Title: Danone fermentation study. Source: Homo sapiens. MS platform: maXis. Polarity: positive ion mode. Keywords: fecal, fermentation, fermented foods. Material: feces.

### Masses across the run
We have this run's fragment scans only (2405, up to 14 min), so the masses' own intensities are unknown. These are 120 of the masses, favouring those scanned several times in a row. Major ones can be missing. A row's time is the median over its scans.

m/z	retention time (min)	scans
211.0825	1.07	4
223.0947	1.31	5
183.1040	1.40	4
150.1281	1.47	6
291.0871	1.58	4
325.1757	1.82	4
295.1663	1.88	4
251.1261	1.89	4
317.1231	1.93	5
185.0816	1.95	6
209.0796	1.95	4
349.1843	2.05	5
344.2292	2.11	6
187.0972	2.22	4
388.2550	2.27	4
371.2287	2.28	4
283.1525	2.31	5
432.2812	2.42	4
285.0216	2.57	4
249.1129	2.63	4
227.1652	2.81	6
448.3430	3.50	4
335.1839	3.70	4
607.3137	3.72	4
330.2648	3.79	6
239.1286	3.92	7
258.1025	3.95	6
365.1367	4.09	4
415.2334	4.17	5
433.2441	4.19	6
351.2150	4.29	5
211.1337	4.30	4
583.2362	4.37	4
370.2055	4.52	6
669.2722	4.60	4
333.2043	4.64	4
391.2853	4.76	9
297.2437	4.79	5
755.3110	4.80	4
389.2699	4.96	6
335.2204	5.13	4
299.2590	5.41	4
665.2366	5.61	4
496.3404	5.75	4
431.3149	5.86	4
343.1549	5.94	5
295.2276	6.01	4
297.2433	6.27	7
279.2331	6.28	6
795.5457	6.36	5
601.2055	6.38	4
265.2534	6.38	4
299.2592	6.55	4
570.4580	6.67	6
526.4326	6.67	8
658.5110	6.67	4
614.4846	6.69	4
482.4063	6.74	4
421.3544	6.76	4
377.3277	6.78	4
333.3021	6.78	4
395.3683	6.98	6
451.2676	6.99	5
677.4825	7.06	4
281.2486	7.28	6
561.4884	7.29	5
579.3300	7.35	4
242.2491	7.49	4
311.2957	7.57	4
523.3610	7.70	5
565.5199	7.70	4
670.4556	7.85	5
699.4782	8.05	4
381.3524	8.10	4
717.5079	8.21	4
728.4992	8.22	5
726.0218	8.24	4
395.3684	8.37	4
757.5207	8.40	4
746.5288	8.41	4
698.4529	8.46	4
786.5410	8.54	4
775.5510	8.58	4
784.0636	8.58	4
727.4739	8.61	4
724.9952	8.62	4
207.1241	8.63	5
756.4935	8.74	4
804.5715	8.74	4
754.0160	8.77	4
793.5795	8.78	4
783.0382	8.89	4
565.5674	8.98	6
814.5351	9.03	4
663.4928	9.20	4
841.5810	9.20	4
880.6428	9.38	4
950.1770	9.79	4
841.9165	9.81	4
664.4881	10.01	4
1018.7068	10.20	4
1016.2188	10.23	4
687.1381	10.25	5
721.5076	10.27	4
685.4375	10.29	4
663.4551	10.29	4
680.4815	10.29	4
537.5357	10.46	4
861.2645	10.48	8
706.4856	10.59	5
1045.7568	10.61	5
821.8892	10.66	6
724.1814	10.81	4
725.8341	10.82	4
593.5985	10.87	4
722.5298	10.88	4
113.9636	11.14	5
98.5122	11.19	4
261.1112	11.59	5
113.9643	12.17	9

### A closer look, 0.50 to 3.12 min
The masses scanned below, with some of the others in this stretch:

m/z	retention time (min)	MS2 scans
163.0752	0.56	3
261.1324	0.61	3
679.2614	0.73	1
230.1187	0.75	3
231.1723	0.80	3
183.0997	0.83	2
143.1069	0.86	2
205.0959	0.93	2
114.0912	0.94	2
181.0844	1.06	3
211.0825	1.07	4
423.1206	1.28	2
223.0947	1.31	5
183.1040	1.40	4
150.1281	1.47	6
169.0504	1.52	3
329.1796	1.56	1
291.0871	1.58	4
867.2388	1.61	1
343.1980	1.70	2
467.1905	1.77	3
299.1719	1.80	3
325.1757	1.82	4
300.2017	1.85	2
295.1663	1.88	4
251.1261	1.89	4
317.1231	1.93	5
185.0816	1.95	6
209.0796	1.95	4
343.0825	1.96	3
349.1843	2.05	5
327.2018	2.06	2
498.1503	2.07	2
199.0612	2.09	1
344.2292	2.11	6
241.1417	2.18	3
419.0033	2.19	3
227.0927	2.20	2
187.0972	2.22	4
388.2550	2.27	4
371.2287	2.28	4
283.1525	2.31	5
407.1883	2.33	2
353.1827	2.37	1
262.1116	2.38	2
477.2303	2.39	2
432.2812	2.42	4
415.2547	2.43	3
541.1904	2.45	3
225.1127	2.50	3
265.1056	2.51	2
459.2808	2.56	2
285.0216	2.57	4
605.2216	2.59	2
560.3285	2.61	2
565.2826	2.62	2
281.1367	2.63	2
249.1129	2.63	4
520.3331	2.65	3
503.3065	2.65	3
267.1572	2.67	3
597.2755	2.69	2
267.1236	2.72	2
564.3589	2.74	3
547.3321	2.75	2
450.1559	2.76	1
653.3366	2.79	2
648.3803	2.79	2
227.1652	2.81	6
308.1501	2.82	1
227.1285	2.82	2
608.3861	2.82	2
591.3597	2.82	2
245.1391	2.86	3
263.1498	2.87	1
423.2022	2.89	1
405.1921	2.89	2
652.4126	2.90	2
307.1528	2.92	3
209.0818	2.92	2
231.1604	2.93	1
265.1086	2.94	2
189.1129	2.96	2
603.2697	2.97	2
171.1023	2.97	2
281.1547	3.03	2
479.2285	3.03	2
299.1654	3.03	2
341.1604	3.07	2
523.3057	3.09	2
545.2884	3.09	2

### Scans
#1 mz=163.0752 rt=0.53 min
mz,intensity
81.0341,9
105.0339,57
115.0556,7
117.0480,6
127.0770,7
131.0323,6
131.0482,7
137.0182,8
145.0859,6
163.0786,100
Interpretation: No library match. Tentative formulas, best first: C10H11O2+ 0.41. Precursor loses CH4O to 131.0482. Small ions: 81.0341 C5H5O+.

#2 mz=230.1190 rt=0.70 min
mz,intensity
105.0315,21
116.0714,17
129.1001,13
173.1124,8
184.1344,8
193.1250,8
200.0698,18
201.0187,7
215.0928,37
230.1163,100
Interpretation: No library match. No formula scored well.

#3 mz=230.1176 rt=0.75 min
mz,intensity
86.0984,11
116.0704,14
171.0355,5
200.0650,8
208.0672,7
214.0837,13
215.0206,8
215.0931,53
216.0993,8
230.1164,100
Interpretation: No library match. No formula scored well.

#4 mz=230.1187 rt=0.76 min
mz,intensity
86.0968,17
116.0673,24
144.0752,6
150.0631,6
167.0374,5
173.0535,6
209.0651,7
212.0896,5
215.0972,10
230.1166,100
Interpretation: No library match. No formula scored well.

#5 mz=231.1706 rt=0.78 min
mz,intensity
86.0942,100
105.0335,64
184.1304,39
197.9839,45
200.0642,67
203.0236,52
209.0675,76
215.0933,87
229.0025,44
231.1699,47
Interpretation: The ion is C11H23N2O3+. A better scan would help confirm this.

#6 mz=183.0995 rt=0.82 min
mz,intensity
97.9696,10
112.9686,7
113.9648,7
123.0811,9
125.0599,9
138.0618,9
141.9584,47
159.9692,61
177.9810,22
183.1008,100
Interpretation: Likely inorganic or metal-containing ion. A better scan would help confirm this.

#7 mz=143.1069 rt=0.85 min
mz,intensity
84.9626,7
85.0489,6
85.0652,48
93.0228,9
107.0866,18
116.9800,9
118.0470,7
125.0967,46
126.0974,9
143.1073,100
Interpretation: Ion C8H15O2+, likely [M+H]+ of C8H14O2; structure open.
Assigned peaks:
- m/z 85.0652 C5H9O+
- m/z 107.0866 C8H11+
- m/z 125.0967 C8H13O+
- m/z 143.1073 precursor

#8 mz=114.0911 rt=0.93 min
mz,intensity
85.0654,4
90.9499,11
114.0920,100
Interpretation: Tentative composition C6H12NO+.

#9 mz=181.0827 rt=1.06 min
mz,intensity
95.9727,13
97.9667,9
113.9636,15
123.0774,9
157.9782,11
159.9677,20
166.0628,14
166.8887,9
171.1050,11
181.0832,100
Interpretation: Likely inorganic or metal-containing ion. A better scan would help confirm this.

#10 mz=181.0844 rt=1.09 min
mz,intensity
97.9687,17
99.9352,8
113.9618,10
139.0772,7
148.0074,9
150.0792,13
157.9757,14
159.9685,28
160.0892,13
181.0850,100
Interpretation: Likely inorganic or metal-containing ion. A better scan would help confirm this.

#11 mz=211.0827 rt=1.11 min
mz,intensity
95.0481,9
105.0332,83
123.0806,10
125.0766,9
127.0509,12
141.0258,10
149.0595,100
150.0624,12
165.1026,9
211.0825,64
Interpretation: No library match. Tentative formulas, best first: C8H11N4O3+ 0.45.

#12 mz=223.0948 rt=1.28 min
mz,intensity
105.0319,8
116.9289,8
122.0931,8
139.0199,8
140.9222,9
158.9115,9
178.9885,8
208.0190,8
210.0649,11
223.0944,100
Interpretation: Tentative composition C10H16NaO4+. A better scan would help confirm this.

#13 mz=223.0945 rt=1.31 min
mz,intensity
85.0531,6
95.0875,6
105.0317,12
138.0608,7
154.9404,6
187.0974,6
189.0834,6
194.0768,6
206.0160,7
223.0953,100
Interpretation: Tentative composition C10H16NaO4+.

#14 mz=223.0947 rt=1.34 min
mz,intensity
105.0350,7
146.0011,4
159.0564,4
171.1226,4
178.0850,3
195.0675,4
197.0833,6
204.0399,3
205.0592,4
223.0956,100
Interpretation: Tentative composition C10H16NaO4+. A better scan would help confirm this.

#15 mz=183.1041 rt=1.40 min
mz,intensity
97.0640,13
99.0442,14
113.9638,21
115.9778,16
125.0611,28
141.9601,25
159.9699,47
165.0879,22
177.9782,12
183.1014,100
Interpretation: Likely inorganic or metal-containing ion. A better scan would help confirm this.

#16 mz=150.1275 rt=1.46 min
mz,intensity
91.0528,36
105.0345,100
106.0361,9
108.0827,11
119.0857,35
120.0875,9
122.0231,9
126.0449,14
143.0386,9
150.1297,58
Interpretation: The ion is C10H16N+. A better scan would help confirm this.

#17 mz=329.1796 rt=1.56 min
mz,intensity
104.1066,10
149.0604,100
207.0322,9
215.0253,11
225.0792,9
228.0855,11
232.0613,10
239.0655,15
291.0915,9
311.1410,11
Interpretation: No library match. No formula scored well. Small ions: 104.1066 C5H14NO+.

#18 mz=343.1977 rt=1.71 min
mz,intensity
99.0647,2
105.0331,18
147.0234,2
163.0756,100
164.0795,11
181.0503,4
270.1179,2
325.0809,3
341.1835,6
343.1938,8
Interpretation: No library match. Tentative formulas, best first: C15H27N4O5+ 0.22.

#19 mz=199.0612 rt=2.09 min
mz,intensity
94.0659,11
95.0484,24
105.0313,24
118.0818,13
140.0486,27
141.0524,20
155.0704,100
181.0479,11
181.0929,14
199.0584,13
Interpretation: Ion C9H11O5+, likely [M+H]+ of C9H10O5; structure open.

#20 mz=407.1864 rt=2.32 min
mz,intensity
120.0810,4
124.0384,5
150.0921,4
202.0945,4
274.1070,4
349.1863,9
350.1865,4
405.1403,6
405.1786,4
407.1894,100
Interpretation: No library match. No formula scored well. Small ions: 150.0921 C9H12NO+, 120.0810 C8H10N+.

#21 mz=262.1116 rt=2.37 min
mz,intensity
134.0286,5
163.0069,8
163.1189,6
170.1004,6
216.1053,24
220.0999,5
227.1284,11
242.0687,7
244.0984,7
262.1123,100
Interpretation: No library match. No formula scored well. Precursor loses CH2O2 to 216.1053.

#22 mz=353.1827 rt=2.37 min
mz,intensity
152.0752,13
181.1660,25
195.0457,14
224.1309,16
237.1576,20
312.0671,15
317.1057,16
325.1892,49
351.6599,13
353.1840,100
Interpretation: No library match. No formula scored well. Precursor loses CO to 325.1892.

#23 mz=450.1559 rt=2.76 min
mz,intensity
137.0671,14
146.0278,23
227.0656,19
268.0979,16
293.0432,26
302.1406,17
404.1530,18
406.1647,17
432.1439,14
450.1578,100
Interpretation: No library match. No formula scored well. Precursor loses CH2O2 to 404.1530.

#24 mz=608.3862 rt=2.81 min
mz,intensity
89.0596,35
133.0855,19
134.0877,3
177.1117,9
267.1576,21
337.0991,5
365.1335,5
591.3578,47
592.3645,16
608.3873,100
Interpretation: [M+NH4]+ of C26H54O14; best candidate, uncertain: HO-PEG13-OH, OCCOCCOCCOCCOCCOCCOCCOCCOCCOCCOCCOCCOCCO. Likely class: Organooxygen compounds.
Assigned peaks:
- m/z 89.0596 C4H9O2+
- m/z 133.0855 C6H13O3+
- m/z 177.1117 C8H17O4+
- m/z 337.0991 C9H21O13+
- m/z 591.3578 C26H55O14+
- m/z 608.3873 precursor
Possible structures for C26H54O14 [M+NH4]+ (probability):
- HO-PEG13-OH, OCCOCCOCCOCCOCCOCCOCCOCCOCCOCCOCCOCCOCCO, p=69%
- none of these, p=31%

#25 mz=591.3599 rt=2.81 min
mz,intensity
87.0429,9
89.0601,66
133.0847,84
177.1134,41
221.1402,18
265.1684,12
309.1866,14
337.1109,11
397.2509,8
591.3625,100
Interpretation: Elutes with scan 24, and together they fit one molecule, C26H54O14, as [M+NH4]+ there and [M+H]+ here. So this ion is probably C26H55O14+.
Assigned peaks:
- m/z 89.0601 C4H9O2+
- m/z 177.1134 C8H17O4+
- m/z 221.1402 C10H21O5+
- m/z 309.1866 C21H25O2+
- m/z 591.3625 precursor

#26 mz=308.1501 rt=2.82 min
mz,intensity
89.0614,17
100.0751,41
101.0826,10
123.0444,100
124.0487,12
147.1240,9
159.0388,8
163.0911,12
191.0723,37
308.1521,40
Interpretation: Tentative composition C16H22NO5+.
Assigned peaks:
- m/z 100.0751 C5H10NO+
- m/z 123.0444 C7H7O2+
- m/z 308.1521 precursor

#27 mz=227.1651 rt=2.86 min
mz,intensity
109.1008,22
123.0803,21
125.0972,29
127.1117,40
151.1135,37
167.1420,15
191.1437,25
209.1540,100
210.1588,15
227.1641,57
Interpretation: Ion C13H23O3+, likely [M+H]+ of C13H22O3; structure open.
Assigned peaks:
- m/z 109.1008 C8H13+
- m/z 123.0803 C8H11O+
- m/z 125.0972 C8H13O+
- m/z 127.1117 C8H15O+
- m/z 191.1437 C13H19O+
- m/z 209.1540 C13H21O2+
- m/z 227.1641 precursor
Possible structures for C13H22O3 [M+H]+ (probability):
- 6,6-dimethyl-2,5,10-undecanetrione, CC(=O)CCCC(C)(C)C(=O)CCC(C)=O, p=19%
- none of these, p=81%

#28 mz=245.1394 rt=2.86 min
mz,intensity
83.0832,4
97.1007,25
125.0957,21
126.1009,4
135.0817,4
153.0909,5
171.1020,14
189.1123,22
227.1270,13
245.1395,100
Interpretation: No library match. No formula scored well. Small ions: 97.1007 C7H13+.

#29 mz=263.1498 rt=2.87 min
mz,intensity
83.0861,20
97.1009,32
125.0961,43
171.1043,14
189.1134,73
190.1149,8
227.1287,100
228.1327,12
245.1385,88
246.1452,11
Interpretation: Likely the lipid MG 9:1;O2 (C12H22O6, [M+H]+).
Assigned peaks:
- m/z 83.0861 C6H11+
- m/z 97.1009 C7H13+
- m/z 125.0961 C8H13O+
- m/z 189.1134 C9H17O4+
- m/z 227.1287 C12H19O4+
- m/z 245.1385 C12H21O5+

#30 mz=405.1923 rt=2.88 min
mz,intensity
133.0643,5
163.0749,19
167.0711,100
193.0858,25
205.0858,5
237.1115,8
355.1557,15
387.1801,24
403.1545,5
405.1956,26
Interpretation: Ion C22H29O7+, likely [M+H]+ of C22H28O7; structure open.
Assigned peaks:
- m/z 133.0643 C9H9O+
- m/z 163.0749 C10H11O2+
- m/z 167.0711 C9H11O3+
- m/z 193.0858 C11H13O3+
- m/z 205.0858 C12H13O3+
- m/z 355.1557 C21H23O5+
- m/z 387.1801 C22H27O6+
- m/z 405.1956 precursor
Possible structures (probability):
- 5,5'-Dimethoxysecoisolariciresinol, COc1cc(CC(CO)C(CO)Cc2cc(OC)c(O)c(OC)c2)cc(OC)c1O as [M+H-H2O]+, p=8%
- COc1cc(CC2COCC2Cc2cc(OC)c(O)c(OC)c2)cc(OC)c1O as [M+H]+ (in silico), p=7%
- COc1cc(CCC(=O)CC(O)CCc2cc(OC)c(O)c(OC)c2)ccc1O as [M+H]+, p=4%
- COc1cc(CCC2CC(O)CC(c3cc(OC)c(O)c(OC)c3)O2)ccc1O as [M+H]+, p=4%
- none of these, p=77%

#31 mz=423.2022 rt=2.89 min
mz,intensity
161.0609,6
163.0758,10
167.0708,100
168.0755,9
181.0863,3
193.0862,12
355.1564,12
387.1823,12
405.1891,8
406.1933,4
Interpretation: [M+H]+ of C22H30O8; best candidate, uncertain: 5,5'-Dimethoxysecoisolariciresinol, COc1cc(CC(CO)C(CO)Cc2cc(OC)c(O)c(OC)c2)cc(OC)c1O.
Assigned peaks:
- m/z 161.0609 C10H9O2+
- m/z 163.0758 C10H11O2+
- m/z 167.0708 C9H11O3+
- m/z 193.0862 C11H13O3+
- m/z 355.1564 C21H23O5+
- m/z 387.1823 C22H27O6+
Possible structures for C22H30O8 [M+H]+ (probability):
- 5,5'-Dimethoxysecoisolariciresinol, COc1cc(CC(CO)C(CO)Cc2cc(OC)c(O)c(OC)c2)cc(OC)c1O, p=58%
- none of these, p=42%

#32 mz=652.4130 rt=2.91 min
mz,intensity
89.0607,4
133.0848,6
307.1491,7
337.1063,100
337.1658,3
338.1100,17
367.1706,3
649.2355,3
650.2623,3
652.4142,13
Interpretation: Tentative composition C28H62NO15+. A better scan would help confirm this.

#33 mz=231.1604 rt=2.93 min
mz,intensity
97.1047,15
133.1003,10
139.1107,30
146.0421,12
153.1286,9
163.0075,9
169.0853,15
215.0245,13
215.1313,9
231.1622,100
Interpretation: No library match. No formula scored well. Small ions: 153.1286 C10H17O+.

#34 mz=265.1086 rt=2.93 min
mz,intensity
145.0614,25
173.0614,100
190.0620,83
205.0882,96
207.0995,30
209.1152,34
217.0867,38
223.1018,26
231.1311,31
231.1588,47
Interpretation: The ion is C14H17O5+. A better scan would help confirm this.

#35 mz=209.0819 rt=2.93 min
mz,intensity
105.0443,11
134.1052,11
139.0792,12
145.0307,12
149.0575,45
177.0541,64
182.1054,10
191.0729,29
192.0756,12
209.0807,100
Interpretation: The ion is C11H13O4+.

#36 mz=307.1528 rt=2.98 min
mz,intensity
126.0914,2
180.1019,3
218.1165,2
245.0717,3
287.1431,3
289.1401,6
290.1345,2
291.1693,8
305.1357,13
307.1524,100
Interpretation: Tentative composition C15H24NaO5+. A better scan would help confirm this.

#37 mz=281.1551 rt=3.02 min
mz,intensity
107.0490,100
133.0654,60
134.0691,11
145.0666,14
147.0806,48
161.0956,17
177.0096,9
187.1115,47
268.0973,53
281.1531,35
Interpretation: Tentative composition C19H21O2+.
Assigned peaks:
- m/z 107.0490 C7H7O+
- m/z 133.0654 C9H9O+
- m/z 147.0806 C10H11O+
- m/z 187.1115 C13H15O+
- m/z 281.1531 precursor
Possible structures (probability):
- 4-[7-(4-hydroxyphenyl)hepta-1,6-dienyl]phenol, Oc1ccc(C=CCCCC=Cc2ccc(O)cc2)cc1 as [M+H]+, p=19%
- 1,7-bis(4-hydroxyphenyl)-(6E)-6-hepten-3-ol, Oc1ccc(C=CCCC(O)CCc2ccc(O)cc2)cc1 as [M+H-H2O]+, p=11%
- none of these, p=70%

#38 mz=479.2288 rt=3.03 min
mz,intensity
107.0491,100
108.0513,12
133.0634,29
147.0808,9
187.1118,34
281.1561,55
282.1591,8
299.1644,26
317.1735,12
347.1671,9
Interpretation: Tentatively OCC1OC(OC(CCc2ccc(O)cc2)CC(O)CCc2ccc(O)cc2)C(O)C(O)C1O or a related isomer (C25H34O9, [M+H]+).
Assigned peaks:
- m/z 107.0491 C7H7O+
- m/z 147.0808 C10H11O+
- m/z 187.1118 C13H15O+
- m/z 281.1561 C19H21O2+
- m/z 299.1644 C19H23O3+
- m/z 347.1671 C23H23O3+
Possible structures for C25H34O9 [M+H]+ (probability):
- OCC1OC(OC(CCc2ccc(O)cc2)CC(O)CCc2ccc(O)cc2)C(O)C(O)C1O, p=32%
- OCC1OC(OC(CCc2ccc(O)cc2)C(O)CCCc2ccc(O)cc2)C(O)C(O)C1O, p=4%
- none of these, p=64%

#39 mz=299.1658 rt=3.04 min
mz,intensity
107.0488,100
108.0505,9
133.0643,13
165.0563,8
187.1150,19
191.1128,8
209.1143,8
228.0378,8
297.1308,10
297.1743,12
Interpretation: Tentative composition C19H23O3+.
Assigned peaks:
- m/z 107.0488 C7H7O+
- m/z 133.0643 C9H9O+

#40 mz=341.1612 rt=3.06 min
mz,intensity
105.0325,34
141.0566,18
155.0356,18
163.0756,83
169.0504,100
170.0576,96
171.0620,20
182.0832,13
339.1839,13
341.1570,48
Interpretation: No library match. No formula scored well.

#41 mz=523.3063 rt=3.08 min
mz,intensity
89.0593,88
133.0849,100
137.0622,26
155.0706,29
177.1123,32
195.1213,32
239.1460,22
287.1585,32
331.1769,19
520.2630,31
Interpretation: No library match. No formula scored well. Small ions: 89.0593 C4H9O2+.

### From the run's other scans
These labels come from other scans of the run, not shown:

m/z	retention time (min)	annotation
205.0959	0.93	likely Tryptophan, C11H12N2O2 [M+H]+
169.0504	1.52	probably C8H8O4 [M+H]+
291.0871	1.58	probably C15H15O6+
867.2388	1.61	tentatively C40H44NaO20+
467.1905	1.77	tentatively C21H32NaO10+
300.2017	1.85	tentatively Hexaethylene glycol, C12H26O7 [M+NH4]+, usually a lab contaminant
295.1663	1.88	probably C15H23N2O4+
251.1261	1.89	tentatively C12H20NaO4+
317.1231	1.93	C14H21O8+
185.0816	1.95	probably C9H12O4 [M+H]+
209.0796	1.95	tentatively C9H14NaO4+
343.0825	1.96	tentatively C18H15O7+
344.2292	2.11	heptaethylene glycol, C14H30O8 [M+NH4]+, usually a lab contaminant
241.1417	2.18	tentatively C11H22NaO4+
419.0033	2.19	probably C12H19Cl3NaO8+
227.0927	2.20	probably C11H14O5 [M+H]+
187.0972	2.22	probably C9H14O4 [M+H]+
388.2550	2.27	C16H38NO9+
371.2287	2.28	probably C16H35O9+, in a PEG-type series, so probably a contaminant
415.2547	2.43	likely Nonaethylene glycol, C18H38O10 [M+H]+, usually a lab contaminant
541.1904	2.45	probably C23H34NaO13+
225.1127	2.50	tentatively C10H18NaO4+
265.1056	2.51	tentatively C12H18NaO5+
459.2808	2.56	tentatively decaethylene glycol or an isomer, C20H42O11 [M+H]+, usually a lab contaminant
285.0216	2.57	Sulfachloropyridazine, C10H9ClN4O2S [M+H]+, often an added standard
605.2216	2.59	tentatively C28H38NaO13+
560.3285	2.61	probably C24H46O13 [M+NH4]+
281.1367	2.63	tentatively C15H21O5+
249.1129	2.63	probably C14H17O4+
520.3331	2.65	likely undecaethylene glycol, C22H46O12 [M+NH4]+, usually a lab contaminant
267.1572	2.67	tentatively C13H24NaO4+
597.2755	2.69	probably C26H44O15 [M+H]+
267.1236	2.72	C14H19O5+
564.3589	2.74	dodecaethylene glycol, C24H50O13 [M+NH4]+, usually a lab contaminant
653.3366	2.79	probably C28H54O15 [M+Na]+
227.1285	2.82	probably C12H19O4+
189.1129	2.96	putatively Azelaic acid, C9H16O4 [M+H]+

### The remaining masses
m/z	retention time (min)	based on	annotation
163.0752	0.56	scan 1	unknown
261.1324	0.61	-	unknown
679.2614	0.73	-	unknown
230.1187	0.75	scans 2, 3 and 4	unknown
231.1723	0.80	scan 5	probably C11H23N2O3+
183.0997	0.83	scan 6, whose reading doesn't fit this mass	unknown
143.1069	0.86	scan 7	probably C8H14O2 [M+H]+
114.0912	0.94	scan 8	tentatively C6H12NO+
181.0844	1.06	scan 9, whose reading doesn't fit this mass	unknown
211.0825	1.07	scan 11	unknown
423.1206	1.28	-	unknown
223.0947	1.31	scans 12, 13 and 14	tentatively C10H16NaO4+
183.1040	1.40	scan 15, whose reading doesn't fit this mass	unknown
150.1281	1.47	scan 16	probably C10H16N+
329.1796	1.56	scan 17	unknown
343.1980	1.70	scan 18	unknown
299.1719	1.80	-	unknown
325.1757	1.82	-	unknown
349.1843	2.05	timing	probably [M+Na]+ of the molecule that gives 344.2292 (heptaethylene glycol), usually a lab contaminant
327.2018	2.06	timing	probably [M+H]+ of the molecule that gives 344.2292 (heptaethylene glycol), usually a lab contaminant
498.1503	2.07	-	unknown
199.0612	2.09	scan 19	probably C9H10O5 [M+H]+
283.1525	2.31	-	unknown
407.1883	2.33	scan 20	unknown
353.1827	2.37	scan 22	unknown
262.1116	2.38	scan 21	unknown
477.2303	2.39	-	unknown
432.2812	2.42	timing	probably [M+NH4]+ of the molecule that gives 415.2547 (likely Nonaethylene glycol), usually a lab contaminant
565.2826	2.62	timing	probably [M+Na]+ of the molecule that gives 560.3285 (C24H46O13)
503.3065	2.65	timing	probably [M+H]+ of the molecule that gives 520.3331 (likely undecaethylene glycol), usually a lab contaminant
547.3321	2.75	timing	probably [M+H]+ of the molecule that gives 564.3589 (dodecaethylene glycol), usually a lab contaminant
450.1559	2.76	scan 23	unknown
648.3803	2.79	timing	probably [M+NH4]+ of the molecule that gives 653.3366 (C28H54O15)
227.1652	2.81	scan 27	probably C13H22O3 [M+H]+
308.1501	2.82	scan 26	tentatively C16H22NO5+
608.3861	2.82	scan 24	tentatively HO-PEG13-OH, C26H54O14 [M+NH4]+, usually a lab contaminant
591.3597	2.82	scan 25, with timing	probably [M+H]+ of the molecule that gives 608.3861 (tentatively HO-PEG13-OH), usually a lab contaminant
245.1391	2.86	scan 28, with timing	probably [M+H-H2O]+ of the molecule that gives 263.1498 (likely MG 9:1;O2)
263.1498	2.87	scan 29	likely MG 9:1;O2, C12H22O6 [M+H]+
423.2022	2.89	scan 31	tentatively 5,5'-Dimethoxysecoisolariciresinol, C22H30O8 [M+H]+
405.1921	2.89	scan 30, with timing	probably [M+H-H2O]+ of the molecule that gives 423.2022 (tentatively 5,5'-Dimethoxysecoisolariciresinol)
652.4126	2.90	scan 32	tentatively C28H62NO15+, in a PEG-type series, so probably a contaminant
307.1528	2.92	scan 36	tentatively C15H24NaO5+
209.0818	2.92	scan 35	probably C11H13O4+
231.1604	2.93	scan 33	unknown
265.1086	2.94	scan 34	probably C14H17O5+
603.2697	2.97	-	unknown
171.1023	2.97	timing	probably [M+H-H2O]+ of the molecule that gives 189.1129 (putatively Azelaic acid)
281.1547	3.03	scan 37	tentatively C19H21O2+
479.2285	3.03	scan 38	tentatively OCC1OC(OC(CCc2ccc(O)cc2)CC(O)CCc2ccc(O)cc2)C(O)C(O)C1O or an isomer, C25H34O9 [M+H]+
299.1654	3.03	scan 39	tentatively C19H23O3+
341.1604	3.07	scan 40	unknown
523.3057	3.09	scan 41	unknown
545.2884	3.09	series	probably an ethoxylated polymer, in a series 44.026 Da apart in neutral mass

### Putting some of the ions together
- At 2.11 min, 3 masses probably come from one molecule, heptaethylene glycol (C14H30O8), usually a lab contaminant: 344.2292 [M+NH4]+, 327.2018 [M+H]+ and 349.1843 [M+Na]+.
- At 2.43 min, 2 masses probably come from one molecule, likely Nonaethylene glycol (C18H38O10), usually a lab contaminant: 415.2547 [M+H]+ and 432.2812 [M+NH4]+.
- At 2.61 min, 2 masses probably come from one molecule, C24H46O13: 560.3285 [M+NH4]+ and 565.2826 [M+Na]+.
- At 2.65 min, 2 masses probably come from one molecule, likely undecaethylene glycol (C22H46O12), usually a lab contaminant: 520.3331 [M+NH4]+ and 503.3065 [M+H]+.
- At 2.74 min, 2 masses probably come from one molecule, dodecaethylene glycol (C24H50O13), usually a lab contaminant: 564.3589 [M+NH4]+ and 547.3321 [M+H]+.
- At 2.79 min, 2 masses probably come from one molecule, C28H54O15: 653.3366 [M+Na]+ and 648.3803 [M+NH4]+.
- At 2.82 min, 2 masses probably come from one molecule, tentatively HO-PEG13-OH (C26H54O14), usually a lab contaminant: 608.3861 [M+NH4]+ and 591.3597 [M+H]+.
- At 2.87 min, 2 masses probably come from one molecule, likely MG 9:1;O2 (C12H22O6): 263.1498 [M+H]+ and 245.1391 [M+H-H2O]+.
- At 2.89 min, 2 masses probably come from one molecule, tentatively 5,5'-Dimethoxysecoisolariciresinol (C22H30O8): 423.2022 [M+H]+ and 405.1921 [M+H-H2O]+.
- At 2.96 min, 2 masses probably come from one molecule, putatively Azelaic acid (C9H16O4): 189.1129 [M+H]+ and 171.1023 [M+H-H2O]+.